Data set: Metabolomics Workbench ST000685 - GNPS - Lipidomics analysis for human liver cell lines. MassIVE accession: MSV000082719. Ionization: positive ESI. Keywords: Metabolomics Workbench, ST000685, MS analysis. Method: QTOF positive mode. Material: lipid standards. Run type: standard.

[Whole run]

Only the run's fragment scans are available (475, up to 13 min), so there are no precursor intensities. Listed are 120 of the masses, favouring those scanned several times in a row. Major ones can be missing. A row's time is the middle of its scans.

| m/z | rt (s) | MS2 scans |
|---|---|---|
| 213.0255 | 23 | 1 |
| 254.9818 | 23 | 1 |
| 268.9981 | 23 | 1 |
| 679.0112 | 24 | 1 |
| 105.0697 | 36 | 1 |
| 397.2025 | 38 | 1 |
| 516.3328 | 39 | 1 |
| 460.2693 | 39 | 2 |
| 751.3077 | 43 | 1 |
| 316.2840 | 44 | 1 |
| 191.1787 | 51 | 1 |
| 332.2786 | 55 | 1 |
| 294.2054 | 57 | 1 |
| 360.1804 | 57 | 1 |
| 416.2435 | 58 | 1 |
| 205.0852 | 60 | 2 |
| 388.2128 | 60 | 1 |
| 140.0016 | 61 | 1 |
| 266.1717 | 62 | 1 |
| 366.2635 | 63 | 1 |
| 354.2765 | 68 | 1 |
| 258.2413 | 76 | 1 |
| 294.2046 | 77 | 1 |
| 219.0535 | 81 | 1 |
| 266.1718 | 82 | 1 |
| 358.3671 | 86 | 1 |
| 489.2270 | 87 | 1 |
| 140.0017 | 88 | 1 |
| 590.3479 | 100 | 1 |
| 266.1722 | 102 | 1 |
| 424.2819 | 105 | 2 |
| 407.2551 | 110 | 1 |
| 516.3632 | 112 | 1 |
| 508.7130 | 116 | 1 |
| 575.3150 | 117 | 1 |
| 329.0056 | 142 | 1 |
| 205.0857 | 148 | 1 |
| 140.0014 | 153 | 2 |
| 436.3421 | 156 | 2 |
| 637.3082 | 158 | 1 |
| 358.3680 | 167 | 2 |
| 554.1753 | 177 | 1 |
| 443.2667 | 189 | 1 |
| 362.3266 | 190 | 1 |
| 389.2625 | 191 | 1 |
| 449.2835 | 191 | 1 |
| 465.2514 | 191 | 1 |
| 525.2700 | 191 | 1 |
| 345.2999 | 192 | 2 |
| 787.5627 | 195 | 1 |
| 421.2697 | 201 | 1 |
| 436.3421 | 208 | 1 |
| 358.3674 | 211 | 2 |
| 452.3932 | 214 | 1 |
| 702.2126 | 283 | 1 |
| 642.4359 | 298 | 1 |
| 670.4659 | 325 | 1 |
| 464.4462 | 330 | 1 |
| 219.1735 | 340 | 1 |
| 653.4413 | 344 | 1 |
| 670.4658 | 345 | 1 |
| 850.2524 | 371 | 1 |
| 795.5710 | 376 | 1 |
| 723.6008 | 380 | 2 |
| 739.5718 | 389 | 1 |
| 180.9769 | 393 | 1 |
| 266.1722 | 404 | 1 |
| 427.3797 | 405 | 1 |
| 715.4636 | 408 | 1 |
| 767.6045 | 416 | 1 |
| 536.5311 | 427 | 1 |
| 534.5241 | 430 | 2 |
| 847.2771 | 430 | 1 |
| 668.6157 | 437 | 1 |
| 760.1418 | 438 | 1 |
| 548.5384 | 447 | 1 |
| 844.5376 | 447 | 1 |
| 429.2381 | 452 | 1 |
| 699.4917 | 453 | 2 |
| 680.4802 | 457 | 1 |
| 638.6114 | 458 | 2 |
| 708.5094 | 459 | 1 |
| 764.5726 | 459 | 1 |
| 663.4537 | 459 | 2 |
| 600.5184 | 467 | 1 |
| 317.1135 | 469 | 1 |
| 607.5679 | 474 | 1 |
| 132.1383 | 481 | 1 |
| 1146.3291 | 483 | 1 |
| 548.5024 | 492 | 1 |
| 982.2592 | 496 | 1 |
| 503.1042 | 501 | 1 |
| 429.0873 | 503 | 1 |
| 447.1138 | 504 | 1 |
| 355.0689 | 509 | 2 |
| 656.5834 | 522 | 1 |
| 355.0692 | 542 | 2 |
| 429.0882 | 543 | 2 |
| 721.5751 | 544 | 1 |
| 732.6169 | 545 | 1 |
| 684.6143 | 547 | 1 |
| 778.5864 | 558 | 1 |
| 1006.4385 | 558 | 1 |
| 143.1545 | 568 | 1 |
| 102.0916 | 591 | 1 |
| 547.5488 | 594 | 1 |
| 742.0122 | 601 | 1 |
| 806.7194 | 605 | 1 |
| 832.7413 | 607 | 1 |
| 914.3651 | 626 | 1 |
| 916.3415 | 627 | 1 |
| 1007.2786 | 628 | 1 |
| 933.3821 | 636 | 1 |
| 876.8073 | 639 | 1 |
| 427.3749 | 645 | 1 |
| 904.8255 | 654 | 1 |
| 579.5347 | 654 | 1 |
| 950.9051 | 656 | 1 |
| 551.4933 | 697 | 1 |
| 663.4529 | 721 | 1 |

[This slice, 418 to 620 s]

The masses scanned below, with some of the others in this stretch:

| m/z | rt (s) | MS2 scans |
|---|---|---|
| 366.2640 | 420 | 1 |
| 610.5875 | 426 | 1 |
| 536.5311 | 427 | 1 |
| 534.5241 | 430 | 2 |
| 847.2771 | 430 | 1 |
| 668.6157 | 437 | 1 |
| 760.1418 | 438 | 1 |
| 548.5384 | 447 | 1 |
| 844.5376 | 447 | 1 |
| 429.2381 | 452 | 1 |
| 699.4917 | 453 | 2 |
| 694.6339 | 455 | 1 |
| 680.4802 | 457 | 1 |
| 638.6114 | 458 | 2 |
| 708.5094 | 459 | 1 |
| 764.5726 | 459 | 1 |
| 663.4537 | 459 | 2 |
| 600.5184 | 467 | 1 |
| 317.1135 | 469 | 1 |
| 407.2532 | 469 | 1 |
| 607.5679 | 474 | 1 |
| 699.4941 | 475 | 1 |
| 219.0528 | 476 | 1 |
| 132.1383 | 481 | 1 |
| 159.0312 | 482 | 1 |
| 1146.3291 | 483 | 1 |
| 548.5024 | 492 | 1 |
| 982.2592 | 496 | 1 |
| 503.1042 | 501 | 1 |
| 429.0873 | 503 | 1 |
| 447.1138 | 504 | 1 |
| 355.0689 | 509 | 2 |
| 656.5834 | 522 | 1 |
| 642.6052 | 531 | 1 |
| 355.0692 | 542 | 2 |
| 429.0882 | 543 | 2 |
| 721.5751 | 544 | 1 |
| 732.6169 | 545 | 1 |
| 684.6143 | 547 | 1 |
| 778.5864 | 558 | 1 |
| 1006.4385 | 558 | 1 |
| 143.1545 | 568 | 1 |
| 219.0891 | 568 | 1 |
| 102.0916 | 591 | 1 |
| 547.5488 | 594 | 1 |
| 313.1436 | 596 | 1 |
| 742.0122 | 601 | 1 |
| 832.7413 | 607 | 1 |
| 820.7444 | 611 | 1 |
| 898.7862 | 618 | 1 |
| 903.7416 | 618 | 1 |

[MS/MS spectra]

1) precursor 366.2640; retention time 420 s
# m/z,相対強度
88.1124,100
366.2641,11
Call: Best ion formula, uncertain: C21H36NO4+.
Peak assignments:
- 366.2641: precursor
- 88.1124: C5H14N+

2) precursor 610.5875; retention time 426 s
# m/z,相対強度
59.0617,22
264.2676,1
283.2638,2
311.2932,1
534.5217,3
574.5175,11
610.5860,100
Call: Likely inorganic or metal-containing ion.

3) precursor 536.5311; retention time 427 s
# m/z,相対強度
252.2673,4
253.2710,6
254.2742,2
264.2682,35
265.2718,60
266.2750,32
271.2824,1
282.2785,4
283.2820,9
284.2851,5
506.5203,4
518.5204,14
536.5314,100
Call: Best ion formula, uncertain: C35H68NO2+. What was isolated is the M+2 isotope of that ion.

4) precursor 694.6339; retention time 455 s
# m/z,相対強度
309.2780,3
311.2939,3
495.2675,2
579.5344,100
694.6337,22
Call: Best ion formula, uncertain: C43H84NO5+.
Peak assignments:
- 694.6337: precursor
- 579.5344: C37H71O4+ loss of C6H13NO

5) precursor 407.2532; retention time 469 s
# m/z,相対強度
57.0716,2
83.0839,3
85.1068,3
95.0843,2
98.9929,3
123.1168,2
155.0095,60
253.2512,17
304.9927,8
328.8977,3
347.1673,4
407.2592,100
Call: Candidate ion formulas, none certain: C22H35N2O5+, score 0.13.

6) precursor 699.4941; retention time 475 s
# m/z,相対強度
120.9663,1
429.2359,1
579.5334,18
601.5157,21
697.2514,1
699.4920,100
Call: Likely formula C37H73O8P ([M+Na]+, ion C37H73NaO8P+). Class: Glycerophospholipids. This scan alone may not settle the call.
Peak assignments:
- 699.4920: precursor
- 601.5157: C37H70NaO4+ loss of H3PO4
- 579.5334: C35H72NaO4+ loss of C2HO4P
- 429.2359: C20H39NaO6P+

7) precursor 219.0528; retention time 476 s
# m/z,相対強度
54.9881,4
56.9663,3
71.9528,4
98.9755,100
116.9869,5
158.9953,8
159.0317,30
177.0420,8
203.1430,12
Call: Neutral losses: C2H4O2 to 159.0317. Candidate ion formulas, none certain: C8H12ClN2O3+, score 0.09.

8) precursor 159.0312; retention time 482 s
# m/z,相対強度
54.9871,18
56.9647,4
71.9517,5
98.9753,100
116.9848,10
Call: Likely inorganic or metal-containing ion.

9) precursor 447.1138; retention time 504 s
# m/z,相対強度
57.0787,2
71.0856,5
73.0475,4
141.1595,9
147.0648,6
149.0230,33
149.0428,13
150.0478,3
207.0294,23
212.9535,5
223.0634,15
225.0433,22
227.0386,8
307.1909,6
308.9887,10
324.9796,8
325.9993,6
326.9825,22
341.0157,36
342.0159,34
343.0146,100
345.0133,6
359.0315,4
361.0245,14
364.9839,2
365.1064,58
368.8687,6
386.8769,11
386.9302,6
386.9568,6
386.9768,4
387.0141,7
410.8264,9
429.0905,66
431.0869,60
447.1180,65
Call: Likely metal adduct ion.

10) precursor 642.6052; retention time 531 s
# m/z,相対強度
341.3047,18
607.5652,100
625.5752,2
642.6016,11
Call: Best ion formula, uncertain: C39H80NO5+.
Peak assignments:
- 642.6016: precursor
- 607.5652: C39H75O4+ loss of H2O + NH3
- 341.3047: C21H41O3+

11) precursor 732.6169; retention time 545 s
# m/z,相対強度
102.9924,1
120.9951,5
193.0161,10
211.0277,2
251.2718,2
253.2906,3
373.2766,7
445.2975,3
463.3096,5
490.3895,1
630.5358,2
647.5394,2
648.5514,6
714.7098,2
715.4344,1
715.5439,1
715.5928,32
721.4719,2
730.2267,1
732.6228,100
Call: Candidate ion formulas, none certain: C42H86NO6S+, score 0.11.

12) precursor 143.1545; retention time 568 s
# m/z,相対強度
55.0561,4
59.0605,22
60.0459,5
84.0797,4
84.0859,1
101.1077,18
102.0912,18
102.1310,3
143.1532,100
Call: Likely formula C8H18N2 ([M+H]+, ion C8H19N2+). Class: Organonitrogen compounds.
Peak assignments:
- 143.1532: precursor
- 101.1077: C5H13N2+ loss of C3H6
- 84.0797: C5H10N+ loss of C3H9N
- 59.0605: C2H7N2+ loss of C6H12
Ranked candidates for C8H18N2 [M+H]+:
- N,N'-di(propan-2-yl)ethene-1,2-diamine, CC(C)NC=CNC(C)C (0.06)
- N,N'-di(propan-2-yl)ethanimidamide, CC(=NC(C)C)NC(C)C (0.06)
- other (0.88)

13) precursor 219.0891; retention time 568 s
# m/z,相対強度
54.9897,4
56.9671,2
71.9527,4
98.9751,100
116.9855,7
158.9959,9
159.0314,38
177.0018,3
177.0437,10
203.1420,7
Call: Likely metal adduct ion.

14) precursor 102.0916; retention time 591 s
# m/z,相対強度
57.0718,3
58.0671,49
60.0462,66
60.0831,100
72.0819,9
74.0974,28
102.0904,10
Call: Best ion formula, uncertain: C5H12NO+.

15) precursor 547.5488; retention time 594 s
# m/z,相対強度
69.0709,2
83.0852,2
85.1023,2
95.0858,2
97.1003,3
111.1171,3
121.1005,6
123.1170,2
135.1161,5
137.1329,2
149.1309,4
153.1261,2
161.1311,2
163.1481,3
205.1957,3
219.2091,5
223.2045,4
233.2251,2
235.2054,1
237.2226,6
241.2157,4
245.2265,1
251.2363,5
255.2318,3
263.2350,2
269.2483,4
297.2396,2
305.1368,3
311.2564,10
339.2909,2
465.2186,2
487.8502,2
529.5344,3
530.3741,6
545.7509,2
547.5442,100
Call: Neutral losses: H2O to 529.5344. Fragments with one fitting formula: 163.1481 C12H19+, 137.1329 C10H17+, 135.1161 C10H15+, 123.1170 C9H15+, 121.1005 C9H13+, 111.1171 C8H15+, 97.1003 C7H13+, 95.0858 C7H11+, 85.1023 C6H13+, 83.0852 C6H11+, 69.0709 C5H9+.

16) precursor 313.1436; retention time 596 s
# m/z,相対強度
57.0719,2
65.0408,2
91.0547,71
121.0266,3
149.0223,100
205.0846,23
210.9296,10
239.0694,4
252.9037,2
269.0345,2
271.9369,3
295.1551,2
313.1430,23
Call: [M+H]+ of C19H20O4; probably Benzyl butyl phthalate, CCCCOC(=O)c1ccccc1C(=O)OCc1ccccc1 or a near isomer. Class: Benzene and substituted derivatives.
Peak assignments:
- 313.1430: precursor
- 205.0846: C12H13O3+ loss of C7H8O
- 149.0223: C8H5O3+ loss of C11H16O
- 91.0547: C7H7+
Ranked candidates for C19H20O4 [M+H]+:
- Benzyl butyl phthalate, CCCCOC(=O)c1ccccc1C(=O)OCc1ccccc1 (0.45)
- other (0.55)

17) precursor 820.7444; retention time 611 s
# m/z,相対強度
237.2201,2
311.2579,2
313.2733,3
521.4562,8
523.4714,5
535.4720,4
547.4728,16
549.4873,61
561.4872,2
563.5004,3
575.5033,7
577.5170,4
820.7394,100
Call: C51H94O6, seen as [M+NH4]+: TG 48:2. Only the total of carbons and double bonds is known.
Peak assignments:
- 820.7394: precursor
- 575.5033: C37H67O4+
- 563.5004: C36H67O4+
- 549.4873: C35H65O4+
- 547.4728: C35H63O4+
- 535.4720: C34H63O4+
- 521.4562: C33H61O4+
- 313.2733: C19H37O3+
- 311.2579: C19H35O3+
- 237.2201: C16H29O+

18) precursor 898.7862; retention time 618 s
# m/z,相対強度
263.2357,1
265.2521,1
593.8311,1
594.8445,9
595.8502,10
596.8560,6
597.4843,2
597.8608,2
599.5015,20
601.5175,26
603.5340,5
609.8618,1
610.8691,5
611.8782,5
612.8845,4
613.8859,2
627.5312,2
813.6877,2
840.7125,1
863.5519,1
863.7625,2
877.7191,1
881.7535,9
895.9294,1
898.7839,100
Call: triacylglycerol; TG 54:5; C57H100O6; [M+NH4]+. Sum composition; the individual chains are not resolved.
Peak assignments:
- 898.7839: precursor
- 881.7535: C57H101O6+ loss of NH3
- 813.6877: C52H93O6+ loss of C5H11N
- 627.5312: C41H71O4+
- 603.5340: C39H71O4+
- 601.5175: C39H69O4+
- 599.5015: C39H67O4+
- 597.4843: C39H65O4+

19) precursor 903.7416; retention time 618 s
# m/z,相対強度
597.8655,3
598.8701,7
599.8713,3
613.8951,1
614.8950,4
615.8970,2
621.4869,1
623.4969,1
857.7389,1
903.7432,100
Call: Comes out with scan 18, and the two masses fit one molecule, C57H100O6, as [M+NH4]+ there and [M+Na]+ here. That would make the ion C57H100NaO6+.

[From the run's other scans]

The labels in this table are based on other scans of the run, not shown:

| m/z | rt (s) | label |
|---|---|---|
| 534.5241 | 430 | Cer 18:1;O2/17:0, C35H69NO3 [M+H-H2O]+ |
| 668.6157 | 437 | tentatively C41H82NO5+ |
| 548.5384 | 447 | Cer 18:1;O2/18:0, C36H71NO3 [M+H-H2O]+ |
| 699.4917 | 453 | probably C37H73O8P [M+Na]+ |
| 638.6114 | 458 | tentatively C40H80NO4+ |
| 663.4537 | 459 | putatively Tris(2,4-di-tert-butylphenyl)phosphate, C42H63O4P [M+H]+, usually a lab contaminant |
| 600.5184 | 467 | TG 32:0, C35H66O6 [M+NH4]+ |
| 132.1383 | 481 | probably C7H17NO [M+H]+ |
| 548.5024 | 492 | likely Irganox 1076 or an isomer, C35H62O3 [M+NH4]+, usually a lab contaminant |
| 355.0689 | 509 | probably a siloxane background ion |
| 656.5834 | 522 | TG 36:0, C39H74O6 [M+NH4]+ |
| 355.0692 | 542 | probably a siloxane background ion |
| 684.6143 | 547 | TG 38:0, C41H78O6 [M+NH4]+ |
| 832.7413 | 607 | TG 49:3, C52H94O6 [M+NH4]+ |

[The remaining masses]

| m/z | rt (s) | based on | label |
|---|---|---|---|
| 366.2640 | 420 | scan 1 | tentatively C21H36NO4+ |
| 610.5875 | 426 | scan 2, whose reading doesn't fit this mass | not assigned |
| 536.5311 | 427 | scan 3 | perhaps an isotope peak of C35H68NO2+ |
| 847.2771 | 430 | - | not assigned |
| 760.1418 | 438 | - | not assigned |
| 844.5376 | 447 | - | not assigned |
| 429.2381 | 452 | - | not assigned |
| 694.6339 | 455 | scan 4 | tentatively C43H84NO5+ |
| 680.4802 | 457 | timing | probably [M+NH4]+ of the molecule that gives 663.4537 (putatively Tris(2,4-di-tert-butylphenyl)phosphate), usually a lab contaminant |
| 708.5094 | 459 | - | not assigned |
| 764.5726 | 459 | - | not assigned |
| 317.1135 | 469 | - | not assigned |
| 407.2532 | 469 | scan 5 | not assigned |
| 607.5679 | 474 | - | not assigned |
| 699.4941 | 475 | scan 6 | probably C37H73O8P [M+Na]+ |
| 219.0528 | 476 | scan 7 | not assigned |
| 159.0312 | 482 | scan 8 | probably an inorganic or metal-containing ion |
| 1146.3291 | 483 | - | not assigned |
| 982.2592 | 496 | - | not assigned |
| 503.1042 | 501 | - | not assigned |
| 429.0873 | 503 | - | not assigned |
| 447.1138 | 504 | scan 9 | probably a metal adduct ion |
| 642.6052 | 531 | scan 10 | tentatively C39H80NO5+ |
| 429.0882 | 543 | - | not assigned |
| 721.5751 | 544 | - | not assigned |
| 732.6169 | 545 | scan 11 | not assigned |
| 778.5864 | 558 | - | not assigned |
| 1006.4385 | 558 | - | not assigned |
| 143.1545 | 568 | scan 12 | probably C8H18N2 [M+H]+ |
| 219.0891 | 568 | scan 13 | probably a metal adduct ion |
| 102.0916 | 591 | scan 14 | tentatively C5H12NO+ |
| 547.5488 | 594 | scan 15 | not assigned |
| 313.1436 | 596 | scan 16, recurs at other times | likely Benzyl butyl phthalate or an isomer, C19H20O4 [M+H]+, usually a lab contaminant (perhaps background, or a peak's tail) |
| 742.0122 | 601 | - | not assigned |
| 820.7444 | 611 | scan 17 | putatively TG 48:2, C51H94O6 [M+NH4]+ |
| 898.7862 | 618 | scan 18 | TG 54:5, C57H100O6 [M+NH4]+ |
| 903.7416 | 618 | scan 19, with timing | probably [M+Na]+ of the molecule that gives 898.7862 (TG 54:5) |

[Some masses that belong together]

- At 459 s, 2 masses probably come from one molecule, putatively Tris(2,4-di-tert-butylphenyl)phosphate (C42H63O4P), usually a lab contaminant: 663.4537 [M+H]+ and 680.4802 [M+NH4]+.
- At 618 s, 2 masses probably come from one molecule, TG 54:5 (C57H100O6): 898.7862 [M+NH4]+ and 903.7416 [M+Na]+.